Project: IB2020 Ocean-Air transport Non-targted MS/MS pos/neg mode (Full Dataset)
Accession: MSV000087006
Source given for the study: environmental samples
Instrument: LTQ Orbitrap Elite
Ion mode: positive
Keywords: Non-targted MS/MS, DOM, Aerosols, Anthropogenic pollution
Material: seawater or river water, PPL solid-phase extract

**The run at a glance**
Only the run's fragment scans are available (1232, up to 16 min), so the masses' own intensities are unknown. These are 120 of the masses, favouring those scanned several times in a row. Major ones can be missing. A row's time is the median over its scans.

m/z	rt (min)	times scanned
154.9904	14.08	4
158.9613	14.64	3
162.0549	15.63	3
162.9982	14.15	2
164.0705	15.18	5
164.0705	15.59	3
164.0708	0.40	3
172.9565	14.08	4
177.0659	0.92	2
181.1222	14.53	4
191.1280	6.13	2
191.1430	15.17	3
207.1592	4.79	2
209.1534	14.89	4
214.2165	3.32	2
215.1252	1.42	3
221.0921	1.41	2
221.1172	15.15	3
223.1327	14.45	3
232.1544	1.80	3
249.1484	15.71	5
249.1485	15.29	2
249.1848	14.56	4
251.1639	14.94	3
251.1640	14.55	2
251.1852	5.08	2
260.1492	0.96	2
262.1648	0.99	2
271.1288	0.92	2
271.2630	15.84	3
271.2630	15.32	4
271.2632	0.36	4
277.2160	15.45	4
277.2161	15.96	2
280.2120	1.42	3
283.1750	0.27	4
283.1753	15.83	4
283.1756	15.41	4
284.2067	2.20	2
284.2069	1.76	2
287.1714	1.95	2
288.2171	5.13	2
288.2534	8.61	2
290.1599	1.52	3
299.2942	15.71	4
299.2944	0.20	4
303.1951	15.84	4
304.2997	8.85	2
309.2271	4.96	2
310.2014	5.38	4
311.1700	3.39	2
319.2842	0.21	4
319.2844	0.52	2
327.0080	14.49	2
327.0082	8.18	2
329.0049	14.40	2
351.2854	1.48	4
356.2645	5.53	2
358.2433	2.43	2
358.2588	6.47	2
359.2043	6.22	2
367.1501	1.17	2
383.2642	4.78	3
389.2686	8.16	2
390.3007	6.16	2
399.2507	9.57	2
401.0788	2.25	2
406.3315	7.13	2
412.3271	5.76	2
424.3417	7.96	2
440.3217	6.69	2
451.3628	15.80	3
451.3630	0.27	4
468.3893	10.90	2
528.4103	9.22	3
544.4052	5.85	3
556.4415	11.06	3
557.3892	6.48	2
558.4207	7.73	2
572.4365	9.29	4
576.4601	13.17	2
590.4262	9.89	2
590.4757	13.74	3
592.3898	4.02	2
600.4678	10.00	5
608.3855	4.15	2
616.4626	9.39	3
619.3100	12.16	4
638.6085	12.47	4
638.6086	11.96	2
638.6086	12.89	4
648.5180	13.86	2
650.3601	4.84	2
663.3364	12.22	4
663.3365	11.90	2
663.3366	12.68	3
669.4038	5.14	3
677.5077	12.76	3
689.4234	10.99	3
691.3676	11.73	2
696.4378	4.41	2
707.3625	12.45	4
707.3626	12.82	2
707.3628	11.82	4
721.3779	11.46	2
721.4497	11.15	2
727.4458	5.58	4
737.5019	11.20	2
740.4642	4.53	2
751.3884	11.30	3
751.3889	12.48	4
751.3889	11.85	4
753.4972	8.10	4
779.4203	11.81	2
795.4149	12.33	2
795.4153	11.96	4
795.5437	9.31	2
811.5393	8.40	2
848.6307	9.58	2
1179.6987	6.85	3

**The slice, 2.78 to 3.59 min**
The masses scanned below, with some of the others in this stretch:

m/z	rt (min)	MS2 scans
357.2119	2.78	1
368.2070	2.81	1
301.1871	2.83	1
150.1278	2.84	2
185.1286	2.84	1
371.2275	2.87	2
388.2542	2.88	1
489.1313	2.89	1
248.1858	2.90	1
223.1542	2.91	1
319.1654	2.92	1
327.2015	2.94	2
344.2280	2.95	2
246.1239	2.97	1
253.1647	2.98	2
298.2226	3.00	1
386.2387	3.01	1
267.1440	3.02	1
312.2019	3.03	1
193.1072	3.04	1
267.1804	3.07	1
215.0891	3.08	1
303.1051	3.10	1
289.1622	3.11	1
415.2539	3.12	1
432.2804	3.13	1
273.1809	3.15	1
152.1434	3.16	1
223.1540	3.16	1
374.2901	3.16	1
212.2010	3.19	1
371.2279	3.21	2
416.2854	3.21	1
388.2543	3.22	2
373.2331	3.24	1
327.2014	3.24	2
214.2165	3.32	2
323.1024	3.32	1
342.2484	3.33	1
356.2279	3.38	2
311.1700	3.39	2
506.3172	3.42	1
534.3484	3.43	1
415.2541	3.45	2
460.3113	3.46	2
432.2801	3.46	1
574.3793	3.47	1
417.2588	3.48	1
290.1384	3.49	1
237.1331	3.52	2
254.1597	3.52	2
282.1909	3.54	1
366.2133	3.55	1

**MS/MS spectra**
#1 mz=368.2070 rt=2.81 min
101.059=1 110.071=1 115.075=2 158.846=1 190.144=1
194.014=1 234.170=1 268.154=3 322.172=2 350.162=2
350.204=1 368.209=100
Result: Small ions: 115.075 C6H11O2+, 110.071 C5H8N3+, 101.059 C5H9O2+. Often a marker: 110.071 (histidine immonium); isomers are possible. No confident formula. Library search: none.

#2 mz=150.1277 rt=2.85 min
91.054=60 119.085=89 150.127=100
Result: Ion formula C10H16N+; adduct and structure open. Estimated probability 1.00.
Fragment ions:
  91.054 C7H7+ loss of C3H9N
  119.085 C9H11+ loss of CH5N
  150.127 precursor

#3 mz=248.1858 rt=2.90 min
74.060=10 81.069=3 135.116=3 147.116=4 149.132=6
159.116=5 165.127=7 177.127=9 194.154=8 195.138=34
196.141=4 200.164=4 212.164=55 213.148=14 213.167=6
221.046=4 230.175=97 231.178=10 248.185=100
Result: C12H26NO4+; most likely C12H25NO4 as [M+H]+. No structure assigned. Estimated probability 0.95.
Fragment ions:
  74.060 C3H8NO+ loss of C9H18O3
  149.132 C11H17+
  159.116 C12H15+
  165.127 C11H17O+
  177.127 C12H17O+
  194.154 C12H20NO+ loss of 3 H2O
  195.138 C12H19O2+ loss of 2 H2O + NH3
  200.164 C11H22NO2+ loss of CH4O2
  212.164 C12H22NO2+ loss of 2 H2O
  213.148 C12H21O3+ loss of H2O + NH3
  230.175 C12H24NO3+ loss of H2O
  248.185 precursor

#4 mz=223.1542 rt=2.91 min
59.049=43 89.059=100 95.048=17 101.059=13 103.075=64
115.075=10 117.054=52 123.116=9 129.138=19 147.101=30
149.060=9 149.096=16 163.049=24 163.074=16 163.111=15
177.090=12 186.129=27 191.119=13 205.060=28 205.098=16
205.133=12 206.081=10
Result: C10H23O5+; most likely C10H22O5 as [M+H]+. No structure assigned. Estimated probability 0.93.
Fragment ions:
  59.049 C3H7O+ loss of C7H16O4
  89.059 C4H9O2+ loss of C6H14O3
  95.048 C6H7O+
  101.059 C5H9O2+
  103.075 C5H11O2+ loss of C5H12O3
  115.075 C6H11O2+
  117.054 C5H9O3+
  123.116 C9H15+
  147.101 C7H15O3+ loss of C3H8O2

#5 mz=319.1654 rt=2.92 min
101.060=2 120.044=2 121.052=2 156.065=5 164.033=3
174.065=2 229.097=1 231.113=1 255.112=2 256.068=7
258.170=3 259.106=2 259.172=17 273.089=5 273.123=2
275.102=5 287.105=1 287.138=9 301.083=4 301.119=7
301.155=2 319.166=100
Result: Losses from the precursor: CH4O to 287.138, C2H6O to 273.123. Small ions: 156.065 C7H10NO3+, 101.060 C5H9O2+. No confident formula. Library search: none.

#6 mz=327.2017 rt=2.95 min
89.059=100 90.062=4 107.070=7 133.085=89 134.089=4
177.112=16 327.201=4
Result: Ion formula C14H31O8+; adduct and structure open. Estimated probability 1.00.
Fragment ions:
  89.059 C4H9O2+
  107.070 C4H11O3+
  133.085 C6H13O3+ loss of C8H18O5
  177.112 C8H17O4+ loss of C6H14O4
  327.201 precursor

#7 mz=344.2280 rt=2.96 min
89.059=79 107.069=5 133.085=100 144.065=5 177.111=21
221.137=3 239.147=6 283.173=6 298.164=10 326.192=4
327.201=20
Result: Best structure, with high confidence: heptaethylene glycol, OCCOCCOCCOCCOCCOCCOCCO (C14H30O8, [M+NH4]+). Estimated probability 0.94. Class: Organooxygen compounds.
Fragment ions:
  89.059 C4H9O2+
  107.069 C4H11O3+
  133.085 C6H13O3+
  177.111 C8H17O4+
  239.147 C10H23O6+ loss of C4H11NO2
Possible structures for C14H30O8 [M+NH4]+ (probability):
  heptaethylene glycol, OCCOCCOCCOCCOCCOCCOCCO: 0.94
  other: 0.06

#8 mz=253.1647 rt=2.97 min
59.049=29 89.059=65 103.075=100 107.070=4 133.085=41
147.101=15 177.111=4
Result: C11H24O6, seen as [M+H]+. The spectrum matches 2,5,8,11,14-Pentaoxahexadecan-16-ol, COCCOCCOCCOCCOCCO (MSI level 2). Stereochemistry is not determined.
Fragment ions:
  59.049 C3H7O+ loss of C8H18O5
  89.059 C4H9O2+ loss of C7H16O4
  103.075 C5H11O2+ loss of C6H14O4
  133.085 C6H13O3+ loss of C5H12O3
  147.101 C7H15O3+ loss of C4H10O3
  177.111 C8H17O4+ loss of C3H8O2

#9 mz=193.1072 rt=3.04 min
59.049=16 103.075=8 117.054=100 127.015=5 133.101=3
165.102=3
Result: C8H17O5+; most likely C8H16O5 as [M+H]+. No structure assigned. Estimated probability 0.99.
Fragment ions:
  59.049 C3H7O+ loss of C5H10O4
  103.075 C5H11O2+ loss of C3H6O3
  117.054 C5H9O3+ loss of C3H8O2
Possible structures for C8H16O5 [M+H]+ (probability):
  2-(2-methoxyethoxy)ethyl 2-methoxyacetate, COCCOCCOC(=O)COC: 0.08
  2-(2-methoxyethoxy)ethyl 2-hydroxypropanoate, COCCOCCOC(=O)C(C)O: 0.04
  other: 0.88

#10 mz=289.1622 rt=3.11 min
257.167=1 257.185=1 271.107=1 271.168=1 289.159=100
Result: Ion formula C12H26NaO6+; adduct and structure open. This ion alone may not settle the call.

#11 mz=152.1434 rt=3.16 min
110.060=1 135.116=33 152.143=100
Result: Ion formula C10H18N+; adduct and structure open. Estimated probability 1.00.
Fragment ions:
  135.116 C10H15+ loss of NH3
  152.143 precursor

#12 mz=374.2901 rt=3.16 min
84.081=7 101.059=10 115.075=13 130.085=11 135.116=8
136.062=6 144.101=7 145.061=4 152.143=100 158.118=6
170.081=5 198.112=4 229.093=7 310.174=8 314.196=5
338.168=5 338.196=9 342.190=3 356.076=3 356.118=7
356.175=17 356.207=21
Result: Tentative composition C20H40NO5+. Estimated probability 0.86.
Fragment ions:
  84.081 C5H10N+
  101.059 C5H9O2+
  115.075 C6H11O2+
  130.085 C6H12NO2+
  135.116 C10H15+
  144.101 C7H14NO2+
  152.143 C10H18N+
  170.081 C8H12NO3+
  198.112 C10H16NO3+

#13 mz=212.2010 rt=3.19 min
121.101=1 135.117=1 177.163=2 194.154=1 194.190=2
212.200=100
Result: C13H26NO+; most likely C13H25NO as [M+H]+. No structure assigned. Estimated probability 0.88.
Fragment ions:
  135.117 C10H15+
  177.163 C13H21+ loss of H2O + NH3
  194.190 C13H24N+ loss of H2O
  212.200 precursor

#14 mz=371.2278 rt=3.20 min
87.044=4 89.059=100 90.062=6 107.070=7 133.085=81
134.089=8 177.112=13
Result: Ion formula C16H35O9+; adduct and structure open. Estimated probability 0.99.
Fragment ions:
  89.059 C4H9O2+
  107.070 C4H11O3+
  133.085 C6H13O3+
  177.112 C8H17O4+ loss of C8H18O5

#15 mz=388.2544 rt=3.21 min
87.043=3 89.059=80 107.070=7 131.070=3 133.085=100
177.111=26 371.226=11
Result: [M+NH4]+ of C16H34O9, probably Octaethylene glycol, OCCOCCOCCOCCOCCOCCOCCOCCO. Estimated probability 0.90.
Fragment ions:
  89.059 C4H9O2+
  107.070 C4H11O3+
  133.085 C6H13O3+
  177.111 C8H17O4+
  371.226 C16H35O9+ loss of NH3
Possible structures for C16H34O9 [M+NH4]+ (probability):
  Octaethylene glycol, OCCOCCOCCOCCOCCOCCOCCOCCO: 0.90
  other: 0.10

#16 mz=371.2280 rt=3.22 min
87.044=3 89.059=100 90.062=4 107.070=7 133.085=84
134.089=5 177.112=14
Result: Appears at about the same time as scan 15, and the two masses fit one molecule, C16H34O9, as [M+NH4]+ there and [M+H]+ here. That would make the ion C16H35O9+.
Fragment ions:
  89.059 C4H9O2+
  107.070 C4H11O3+
  133.085 C6H13O3+
  177.112 C8H17O4+ loss of C8H18O5

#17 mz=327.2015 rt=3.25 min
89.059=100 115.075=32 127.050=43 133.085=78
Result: Best structure, with high confidence: heptaethylene glycol, OCCOCCOCCOCCOCCOCCOCCO (C14H30O8, [M+H]+). Estimated probability 0.97. Class: Organooxygen compounds.
Fragment ions:
  89.059 C4H9O2+
  115.075 C6H11O2+
  133.085 C6H13O3+ loss of C8H18O5
Possible structures for C14H30O8 [M+H]+ (probability):
  heptaethylene glycol, OCCOCCOCCOCCOCCOCCOCCO: 0.97
  other: 0.03

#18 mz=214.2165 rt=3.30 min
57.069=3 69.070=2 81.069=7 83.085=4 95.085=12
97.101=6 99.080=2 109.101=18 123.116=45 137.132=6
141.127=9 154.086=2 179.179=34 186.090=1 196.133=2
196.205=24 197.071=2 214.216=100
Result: Ion formula C13H28NO+; adduct and structure open. Estimated probability 1.00.
Fragment ions:
  57.069 C4H9+ loss of C9H19NO
  81.069 C6H9+
  83.085 C6H11+ loss of C7H17NO
  95.085 C7H11+
  97.101 C7H13+ loss of C6H15NO
  109.101 C8H13+
  137.132 C10H17+
  141.127 C9H17O+ loss of C4H11N
  179.179 C13H23+ loss of H2O + NH3
  196.205 C13H26N+ loss of H2O
  214.216 precursor

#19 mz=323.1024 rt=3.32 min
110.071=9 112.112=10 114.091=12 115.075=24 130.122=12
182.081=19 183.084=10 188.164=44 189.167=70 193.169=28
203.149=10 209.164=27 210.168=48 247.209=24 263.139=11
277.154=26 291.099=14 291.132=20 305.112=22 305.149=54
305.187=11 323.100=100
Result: Small ions: 130.122 C7H16NO+, 115.075 C6H11O2+, 114.091 C6H12NO+, 112.112 C7H14N+, 110.071 C5H8N3+. No confident formula. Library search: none.

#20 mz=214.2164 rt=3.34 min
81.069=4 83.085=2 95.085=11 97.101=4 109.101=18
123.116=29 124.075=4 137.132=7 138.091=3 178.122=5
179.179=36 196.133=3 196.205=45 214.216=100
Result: Ion formula C13H28NO+; adduct and structure open. Estimated probability 1.00.
Fragment ions:
  81.069 C6H9+
  83.085 C6H11+ loss of C7H17NO
  95.085 C7H11+
  97.101 C7H13+ loss of C6H15NO
  109.101 C8H13+
  137.132 C10H17+
  179.179 C13H23+ loss of H2O + NH3
  196.205 C13H26N+ loss of H2O
  214.216 precursor

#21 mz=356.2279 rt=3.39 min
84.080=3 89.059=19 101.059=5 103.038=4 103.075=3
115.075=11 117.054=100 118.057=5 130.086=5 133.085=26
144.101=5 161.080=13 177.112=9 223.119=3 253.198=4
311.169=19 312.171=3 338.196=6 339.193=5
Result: C15H34NO8+; most likely C15H30O8 as [M+NH4]+. No structure assigned. Estimated probability 0.92.
Fragment ions:
  89.059 C4H9O2+
  101.059 C5H9O2+
  103.038 C4H7O3+
  115.075 C6H11O2+
  117.054 C5H9O3+
  133.085 C6H13O3+
  161.080 C7H13O4+
  177.112 C8H17O4+ loss of C7H17NO4
  311.169 C13H27O8+ loss of C2H7N

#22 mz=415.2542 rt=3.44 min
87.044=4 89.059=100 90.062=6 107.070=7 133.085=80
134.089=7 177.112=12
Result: Tentative: Nonaethylene glycol (C18H38O10, [M+H]+), OCCOCCOCCOCCOCCOCCOCCOCCOCCO, or a close isomer.
Fragment ions:
  87.044 C4H7O2+
  89.059 C4H9O2+
  107.070 C4H11O3+
  133.085 C6H13O3+
  177.112 C8H17O4+

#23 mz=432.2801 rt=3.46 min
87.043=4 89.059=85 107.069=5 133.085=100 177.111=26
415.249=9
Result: Comes out with scan 22, and together they fit one molecule, C18H38O10, as [M+H]+ there and [M+NH4]+ here. [M+NH4]+ of C18H38O10, probably Nonaethylene glycol, OCCOCCOCCOCCOCCOCCOCCOCCOCCO. Estimated probability 0.86.
Fragment ions:
  89.059 C4H9O2+
  107.069 C4H11O3+
  133.085 C6H13O3+
  177.111 C8H17O4+
Possible structures for C18H38O10 [M+NH4]+ (probability):
  Nonaethylene glycol, OCCOCCOCCOCCOCCOCCOCCOCCOCCO: 0.86
  other: 0.14

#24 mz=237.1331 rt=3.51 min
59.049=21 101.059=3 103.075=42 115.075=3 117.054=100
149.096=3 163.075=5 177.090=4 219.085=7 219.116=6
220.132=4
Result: C10H21O6+; most likely C10H20O6 as [M+H]+. No structure assigned. Estimated probability 0.96. Class: Carboxylic acids and derivatives.
Fragment ions:
  59.049 C3H7O+ loss of C7H14O5
  103.075 C5H11O2+ loss of C5H10O4
  117.054 C5H9O3+ loss of C5H12O3
Possible structures for C10H20O6 [M+H]+ (probability):
  methyl 2-[2-[2-(2-methoxyethoxy)ethoxy]ethoxy]acetate, COCCOCCOCCOCC(=O)OC: 0.39
  2-[2-(2-methoxyethoxy)ethoxy]ethyl 2-methoxyacetate, COCCOCCOCCOC(=O)COC: 0.24
  other: 0.37

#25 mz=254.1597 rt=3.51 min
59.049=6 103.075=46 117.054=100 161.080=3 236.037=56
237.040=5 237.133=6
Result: Appears at about the same time as scan 24, and the two masses fit one molecule, C10H20O6, as [M+H]+ there and [M+NH4]+ here. The ion is then C10H24NO6+.
Fragment ions:
  59.049 C3H7O+ loss of C7H17NO5
  103.075 C5H11O2+ loss of C5H13NO4
  117.054 C5H9O3+
  237.133 C10H21O6+ loss of NH3
Possible structures for C10H20O6 [M+NH4]+ (probability):
  2-[2-(2-methoxyethoxy)ethoxy]ethyl 2-methoxyacetate, COCCOCCOCCOC(=O)COC: 0.15
  methyl 2-[2-[2-(2-methoxyethoxy)ethoxy]ethoxy]acetate, COCCOCCOCCOCC(=O)OC: 0.13
  COCCOCCOCCOC(=O)C(C)O (in silico): 0.12
  other: 0.60

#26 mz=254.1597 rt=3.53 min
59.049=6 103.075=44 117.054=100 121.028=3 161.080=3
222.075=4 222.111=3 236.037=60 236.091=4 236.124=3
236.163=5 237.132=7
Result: Comes out with scan 24, and together they fit one molecule, C10H20O6, as [M+H]+ there and [M+NH4]+ here. The ion is then C10H24NO6+.
Fragment ions:
  59.049 C3H7O+ loss of C7H17NO5
  103.075 C5H11O2+ loss of C5H13NO4
  117.054 C5H9O3+
  237.132 C10H21O6+ loss of NH3
Possible structures for C10H20O6 [M+NH4]+ (probability):
  2-[2-(2-methoxyethoxy)ethoxy]ethyl 2-methoxyacetate, COCCOCCOCCOC(=O)COC: 0.15
  methyl 2-[2-[2-(2-methoxyethoxy)ethoxy]ethoxy]acetate, COCCOCCOCCOCC(=O)OC: 0.13
  COCCOCCOCCOC(=O)C(C)O (in silico): 0.12
  other: 0.60

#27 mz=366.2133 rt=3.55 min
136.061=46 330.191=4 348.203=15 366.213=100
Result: Tentative composition C17H28N5O4+. Estimated probability 0.72.
Fragment ions:
  136.061 C5H6N5+
  330.191 C17H24N5O2+ loss of 2 H2O
  366.213 precursor

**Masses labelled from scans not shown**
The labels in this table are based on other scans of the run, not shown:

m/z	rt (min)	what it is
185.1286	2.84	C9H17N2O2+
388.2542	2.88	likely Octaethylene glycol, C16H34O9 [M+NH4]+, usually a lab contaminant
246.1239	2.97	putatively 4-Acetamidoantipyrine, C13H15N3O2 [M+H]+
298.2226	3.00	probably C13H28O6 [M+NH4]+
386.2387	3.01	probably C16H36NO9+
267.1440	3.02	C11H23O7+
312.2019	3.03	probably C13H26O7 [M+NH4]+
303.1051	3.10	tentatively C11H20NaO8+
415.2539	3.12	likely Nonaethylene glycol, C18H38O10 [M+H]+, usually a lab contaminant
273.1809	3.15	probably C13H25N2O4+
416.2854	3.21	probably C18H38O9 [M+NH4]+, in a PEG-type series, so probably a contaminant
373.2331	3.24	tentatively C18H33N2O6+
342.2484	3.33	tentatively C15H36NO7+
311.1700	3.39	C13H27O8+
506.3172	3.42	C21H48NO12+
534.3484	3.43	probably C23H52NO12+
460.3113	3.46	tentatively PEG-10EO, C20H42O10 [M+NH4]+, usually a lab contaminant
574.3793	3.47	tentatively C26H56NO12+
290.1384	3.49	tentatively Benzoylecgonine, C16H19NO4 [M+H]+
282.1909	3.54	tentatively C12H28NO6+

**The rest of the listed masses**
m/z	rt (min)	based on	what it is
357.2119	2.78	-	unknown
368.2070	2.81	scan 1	unknown
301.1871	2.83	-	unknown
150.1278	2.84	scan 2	C10H16N+
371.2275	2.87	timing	probably [M+H]+ of the molecule that gives 388.2542 (likely Octaethylene glycol), usually a lab contaminant
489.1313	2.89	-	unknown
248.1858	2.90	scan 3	probably C12H25NO4 [M+H]+
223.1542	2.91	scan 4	probably C10H22O5 [M+H]+
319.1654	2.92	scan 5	unknown
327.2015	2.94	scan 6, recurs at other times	C14H31O8+ (perhaps background, or a peak's tail)
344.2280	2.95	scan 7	heptaethylene glycol, C14H30O8 [M+NH4]+, usually a lab contaminant
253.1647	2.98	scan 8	putatively 2,5,8,11,14-Pentaoxahexadecan-16-ol, C11H24O6 [M+H]+, usually a lab contaminant
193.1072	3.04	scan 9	probably C8H16O5 [M+H]+
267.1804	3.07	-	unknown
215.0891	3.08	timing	probably [M+Na]+ of the molecule that gives 193.1072 (C8H16O5)
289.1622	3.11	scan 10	probably C12H26NaO6+
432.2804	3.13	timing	probably [M+NH4]+ of the molecule that gives 415.2539 (likely Nonaethylene glycol), usually a lab contaminant
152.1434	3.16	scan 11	C10H18N+
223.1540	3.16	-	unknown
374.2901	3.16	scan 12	tentatively C20H40NO5+
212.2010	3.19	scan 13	probably C13H25NO [M+H]+
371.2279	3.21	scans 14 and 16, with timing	probably [M+H]+ of the molecule that gives 388.2543 (likely Octaethylene glycol), usually a lab contaminant
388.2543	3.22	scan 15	likely Octaethylene glycol, C16H34O9 [M+NH4]+, usually a lab contaminant
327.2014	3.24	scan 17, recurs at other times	heptaethylene glycol, C14H30O8 [M+H]+, usually a lab contaminant (perhaps background, or a peak's tail)
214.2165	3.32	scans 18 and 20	C13H28NO+
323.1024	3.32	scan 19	unknown
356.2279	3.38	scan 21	probably C15H30O8 [M+NH4]+
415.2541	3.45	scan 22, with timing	probably [M+H]+ of the molecule that gives 432.2801 (likely Nonaethylene glycol), usually a lab contaminant
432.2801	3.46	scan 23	likely Nonaethylene glycol, C18H38O10 [M+NH4]+, usually a lab contaminant
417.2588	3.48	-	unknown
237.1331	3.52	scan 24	probably C10H20O6 [M+H]+
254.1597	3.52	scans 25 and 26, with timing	probably [M+NH4]+ of the molecule that gives 237.1331 (C10H20O6)
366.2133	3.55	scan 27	tentatively C17H28N5O4+

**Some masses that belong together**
- At 2.88 min, 2 masses probably come from one molecule, likely Octaethylene glycol (C16H34O9), usually a lab contaminant: 388.2542 [M+NH4]+ and 371.2275 [M+H]+.
- At 3.04 min, 2 masses probably come from one molecule, C8H16O5: 193.1072 [M+H]+ and 215.0891 [M+Na]+.
- At 3.12 min, 2 masses probably come from one molecule, likely Nonaethylene glycol (C18H38O10), usually a lab contaminant: 415.2539 [M+H]+ and 432.2804 [M+NH4]+.
- At 3.22 min, 2 masses probably come from one molecule, likely Octaethylene glycol (C16H34O9), usually a lab contaminant: 388.2543 [M+NH4]+ and 371.2279 [M+H]+.
- At 3.46 min, 2 masses probably come from one molecule, likely Nonaethylene glycol (C18H38O10), usually a lab contaminant: 432.2801 [M+NH4]+ and 415.2541 [M+H]+.
- At 3.52 min, 2 masses probably come from one molecule, C10H20O6: 237.1331 [M+H]+ and 254.1597 [M+NH4]+.